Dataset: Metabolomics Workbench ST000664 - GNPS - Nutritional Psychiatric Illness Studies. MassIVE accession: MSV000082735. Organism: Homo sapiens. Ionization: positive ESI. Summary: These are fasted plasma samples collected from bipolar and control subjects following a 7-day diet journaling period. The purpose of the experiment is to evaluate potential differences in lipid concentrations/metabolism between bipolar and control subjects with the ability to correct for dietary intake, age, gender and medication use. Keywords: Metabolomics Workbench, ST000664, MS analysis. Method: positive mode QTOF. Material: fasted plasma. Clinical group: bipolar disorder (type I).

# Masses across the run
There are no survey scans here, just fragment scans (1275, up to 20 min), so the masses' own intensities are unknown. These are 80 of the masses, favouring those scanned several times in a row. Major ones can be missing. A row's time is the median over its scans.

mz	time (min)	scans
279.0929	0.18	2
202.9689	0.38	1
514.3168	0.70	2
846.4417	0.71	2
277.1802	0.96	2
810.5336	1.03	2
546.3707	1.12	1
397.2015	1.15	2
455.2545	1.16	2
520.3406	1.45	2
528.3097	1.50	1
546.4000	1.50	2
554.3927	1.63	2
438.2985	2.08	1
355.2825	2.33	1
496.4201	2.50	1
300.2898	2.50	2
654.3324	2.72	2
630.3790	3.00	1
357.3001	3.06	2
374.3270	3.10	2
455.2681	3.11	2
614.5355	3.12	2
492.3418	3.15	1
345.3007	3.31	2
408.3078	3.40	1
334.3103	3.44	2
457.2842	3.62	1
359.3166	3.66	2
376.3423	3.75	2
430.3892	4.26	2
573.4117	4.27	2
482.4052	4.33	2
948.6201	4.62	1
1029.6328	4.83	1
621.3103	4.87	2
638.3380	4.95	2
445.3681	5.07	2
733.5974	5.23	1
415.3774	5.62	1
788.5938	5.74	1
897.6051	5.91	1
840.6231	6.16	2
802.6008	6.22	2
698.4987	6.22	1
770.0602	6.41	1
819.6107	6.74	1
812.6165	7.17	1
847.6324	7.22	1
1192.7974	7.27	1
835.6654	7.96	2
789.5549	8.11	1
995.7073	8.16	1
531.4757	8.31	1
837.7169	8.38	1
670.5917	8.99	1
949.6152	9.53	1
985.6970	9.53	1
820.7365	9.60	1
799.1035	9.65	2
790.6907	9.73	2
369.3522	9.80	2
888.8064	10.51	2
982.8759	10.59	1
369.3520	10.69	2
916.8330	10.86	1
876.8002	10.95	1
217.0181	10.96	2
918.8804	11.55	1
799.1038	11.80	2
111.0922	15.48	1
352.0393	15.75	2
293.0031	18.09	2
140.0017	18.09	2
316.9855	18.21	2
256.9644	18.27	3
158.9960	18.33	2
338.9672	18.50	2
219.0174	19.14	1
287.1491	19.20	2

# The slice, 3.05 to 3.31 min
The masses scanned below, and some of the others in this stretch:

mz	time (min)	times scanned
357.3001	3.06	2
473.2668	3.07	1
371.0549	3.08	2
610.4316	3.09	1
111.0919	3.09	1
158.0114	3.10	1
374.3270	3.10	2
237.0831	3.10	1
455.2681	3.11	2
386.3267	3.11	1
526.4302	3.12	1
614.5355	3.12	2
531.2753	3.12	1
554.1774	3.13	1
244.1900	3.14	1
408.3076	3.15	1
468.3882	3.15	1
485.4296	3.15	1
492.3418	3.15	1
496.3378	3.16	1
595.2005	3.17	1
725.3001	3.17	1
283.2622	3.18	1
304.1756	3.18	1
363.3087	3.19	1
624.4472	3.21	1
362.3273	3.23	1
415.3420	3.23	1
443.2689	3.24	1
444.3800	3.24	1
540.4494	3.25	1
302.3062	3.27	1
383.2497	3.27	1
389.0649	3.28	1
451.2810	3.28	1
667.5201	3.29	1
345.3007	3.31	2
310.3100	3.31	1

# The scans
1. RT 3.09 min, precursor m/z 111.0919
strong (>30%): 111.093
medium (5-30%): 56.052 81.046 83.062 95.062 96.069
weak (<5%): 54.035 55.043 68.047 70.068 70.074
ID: Composition C6H11N2+; not identified further.

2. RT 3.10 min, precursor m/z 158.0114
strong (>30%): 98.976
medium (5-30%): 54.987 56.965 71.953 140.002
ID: Likely inorganic or metal-containing ion.

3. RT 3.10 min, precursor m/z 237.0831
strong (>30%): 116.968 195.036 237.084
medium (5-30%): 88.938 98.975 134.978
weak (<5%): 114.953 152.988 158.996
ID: Likely inorganic or metal-containing ion.

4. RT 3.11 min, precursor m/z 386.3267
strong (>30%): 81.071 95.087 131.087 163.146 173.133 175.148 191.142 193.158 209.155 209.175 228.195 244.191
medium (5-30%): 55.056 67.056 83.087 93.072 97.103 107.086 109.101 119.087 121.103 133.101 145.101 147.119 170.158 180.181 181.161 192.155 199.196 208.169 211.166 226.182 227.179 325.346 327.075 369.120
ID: Small ions: 173.133 C13H17+, 145.101 C11H13+, 133.101 C10H13+, 109.101 C8H13+, 107.086 C8H11+, 81.071 C6H9+. Formula: undetermined. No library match.

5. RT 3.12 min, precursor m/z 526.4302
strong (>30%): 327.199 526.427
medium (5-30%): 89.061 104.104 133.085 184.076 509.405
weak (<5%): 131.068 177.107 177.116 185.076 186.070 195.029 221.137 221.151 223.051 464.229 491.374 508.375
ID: Neutral losses: NH3 to 509.405. Small ions: 89.061 C4H9O2+. Often a marker: 89.061 (polyethylene glycol unit); isomers are possible. Formula: undetermined. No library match.

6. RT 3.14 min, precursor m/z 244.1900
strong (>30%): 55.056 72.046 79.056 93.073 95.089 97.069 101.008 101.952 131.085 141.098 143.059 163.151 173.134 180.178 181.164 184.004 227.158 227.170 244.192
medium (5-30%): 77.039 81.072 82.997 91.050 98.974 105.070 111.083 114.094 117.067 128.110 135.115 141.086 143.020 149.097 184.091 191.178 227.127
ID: Composition C13H26NO3+; not identified further. Much of the strong signal is not assigned to this ion.

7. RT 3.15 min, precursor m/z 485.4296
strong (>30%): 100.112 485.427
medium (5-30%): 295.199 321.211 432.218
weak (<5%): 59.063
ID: Small ions: 100.112 C6H14N+. Tentative formulas, best first: C28H57N2O4+ 0.18. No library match.

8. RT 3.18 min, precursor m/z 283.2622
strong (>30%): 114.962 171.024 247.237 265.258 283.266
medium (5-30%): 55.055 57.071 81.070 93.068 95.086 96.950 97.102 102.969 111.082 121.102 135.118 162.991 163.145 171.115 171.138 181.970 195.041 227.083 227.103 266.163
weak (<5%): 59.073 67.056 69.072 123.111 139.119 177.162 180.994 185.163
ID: Small ions: 97.102 C7H13+, 95.086 C7H11+, 81.070 C6H9+, 55.055 C4H7+. Formula: undetermined. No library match.

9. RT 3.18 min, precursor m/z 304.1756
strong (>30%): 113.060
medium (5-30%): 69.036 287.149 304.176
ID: [M+NH4]+ of C14H22O6, probably C=C(C)C(=O)OCCOCCOCCOC(=O)C(=C)C. Class: Carboxylic acids and derivatives.
Ranked candidates for C14H22O6 [M+NH4]+:
  C=C(C)C(=O)OCCOCCOCCOC(=O)C(=C)C: 0.79
  none of these: 0.21
Peaks:
  m/z 113.060 C6H9O2+ (*CCOC(=O)C(=C)C)
  m/z 287.149 C14H23O6+ (loss of NH3)
  m/z 304.176 C14H26NO6+ precursor

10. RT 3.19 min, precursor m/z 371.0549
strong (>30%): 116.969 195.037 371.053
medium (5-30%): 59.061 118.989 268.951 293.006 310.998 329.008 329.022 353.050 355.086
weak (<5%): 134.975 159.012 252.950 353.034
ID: Likely metal adduct ion.

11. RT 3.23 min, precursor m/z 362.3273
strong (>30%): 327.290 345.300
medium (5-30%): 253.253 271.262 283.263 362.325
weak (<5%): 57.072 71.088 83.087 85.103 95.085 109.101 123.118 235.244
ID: Probably MG 17:0, C20H40O4, as [M+NH4]+.
Peaks:
  m/z 95.085 C7H11+
  m/z 253.253 C17H33O+
  m/z 271.262 C17H35O2+ (loss of C3H9NO2)
  m/z 283.263 C18H35O2+
  m/z 327.290 C20H39O3+ (loss of H2O + NH3)
  m/z 345.300 C20H41O4+ (loss of NH3)
  m/z 362.325 C20H44NO4+ precursor

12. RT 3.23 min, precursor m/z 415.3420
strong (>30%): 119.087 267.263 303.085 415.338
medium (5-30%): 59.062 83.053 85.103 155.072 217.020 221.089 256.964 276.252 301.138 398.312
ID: Tentative composition C24H47O5+. This scan alone may not settle the call.

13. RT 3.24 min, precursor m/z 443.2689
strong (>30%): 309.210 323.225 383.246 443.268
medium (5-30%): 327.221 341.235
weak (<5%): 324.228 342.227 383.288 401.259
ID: Neutral losses: C2H4O2 to 383.246. Tentative formulas, best first: C21H39N4O4S+ 0.11. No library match.

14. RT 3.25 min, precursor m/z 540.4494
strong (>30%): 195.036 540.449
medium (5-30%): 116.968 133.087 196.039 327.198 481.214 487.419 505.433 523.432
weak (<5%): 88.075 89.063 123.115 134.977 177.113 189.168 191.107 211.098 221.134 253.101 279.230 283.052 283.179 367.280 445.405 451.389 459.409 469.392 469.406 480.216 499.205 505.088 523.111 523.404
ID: Tentative composition C28H62NO8+. This scan alone may not settle the call.

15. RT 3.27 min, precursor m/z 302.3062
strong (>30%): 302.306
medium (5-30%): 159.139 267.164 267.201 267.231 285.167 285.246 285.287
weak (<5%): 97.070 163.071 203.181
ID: Tentative composition C18H40NO2+.

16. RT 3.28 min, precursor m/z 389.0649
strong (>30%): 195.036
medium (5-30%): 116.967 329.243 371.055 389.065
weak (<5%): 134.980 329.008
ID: The ion at 195.036 would be the monomer if this is a proton-bound dimer. Neutral losses: H2O to 371.055. Formula: undetermined. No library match.

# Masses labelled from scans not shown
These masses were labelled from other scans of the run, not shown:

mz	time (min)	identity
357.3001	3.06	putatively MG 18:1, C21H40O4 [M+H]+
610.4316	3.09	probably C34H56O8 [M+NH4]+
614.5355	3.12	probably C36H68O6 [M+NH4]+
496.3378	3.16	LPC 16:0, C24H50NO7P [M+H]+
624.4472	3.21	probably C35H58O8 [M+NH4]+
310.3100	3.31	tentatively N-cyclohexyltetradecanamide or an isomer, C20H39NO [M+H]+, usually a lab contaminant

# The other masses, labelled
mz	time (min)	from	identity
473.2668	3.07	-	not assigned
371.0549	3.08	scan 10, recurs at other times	probably a metal adduct ion (perhaps background, or a peak's tail)
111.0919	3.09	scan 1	probably C6H11N2+
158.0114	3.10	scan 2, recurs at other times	probably an inorganic or metal-containing ion (perhaps background, or a peak's tail)
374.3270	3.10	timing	probably [M+NH4]+ of the molecule that gives 357.3001 (putatively MG 18:1)
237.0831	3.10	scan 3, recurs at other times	probably an inorganic or metal-containing ion (perhaps background, or a peak's tail)
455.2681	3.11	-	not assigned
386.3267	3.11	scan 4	not assigned
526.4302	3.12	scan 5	not assigned
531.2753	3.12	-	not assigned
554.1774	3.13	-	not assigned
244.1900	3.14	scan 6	probably C13H26NO3+ (the spectrum may be mixed)
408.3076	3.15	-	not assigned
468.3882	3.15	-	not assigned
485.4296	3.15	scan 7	not assigned
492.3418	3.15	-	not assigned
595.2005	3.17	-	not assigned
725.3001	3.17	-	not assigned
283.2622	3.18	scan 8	not assigned
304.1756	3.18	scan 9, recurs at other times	likely C=C(C)C(=O)OCCOCCOCCOC(=O)C(=C)C, C14H22O6 [M+NH4]+, usually a lab contaminant (perhaps background, or a peak's tail)
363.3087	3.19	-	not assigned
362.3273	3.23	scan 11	likely MG 17:0, C20H40O4 [M+NH4]+
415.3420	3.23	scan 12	tentatively C24H47O5+
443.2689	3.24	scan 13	not assigned
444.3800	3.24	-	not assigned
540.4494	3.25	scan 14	tentatively C28H62NO8+
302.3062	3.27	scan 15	tentatively C18H40NO2+
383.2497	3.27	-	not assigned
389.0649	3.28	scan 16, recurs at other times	not assigned (perhaps background, or a peak's tail)
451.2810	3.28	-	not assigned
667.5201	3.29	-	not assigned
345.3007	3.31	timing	probably [M+H]+ of the molecule that gives 362.3273 (likely MG 17:0)

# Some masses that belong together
- At 3.06 min, 2 masses probably come from one molecule, putatively MG 18:1 (C21H40O4): 357.3001 [M+H]+ and 374.3270 [M+NH4]+.
- At 3.23 min, 2 masses probably come from one molecule, likely MG 17:0 (C20H40O4): 362.3273 [M+NH4]+ and 345.3007 [M+H]+.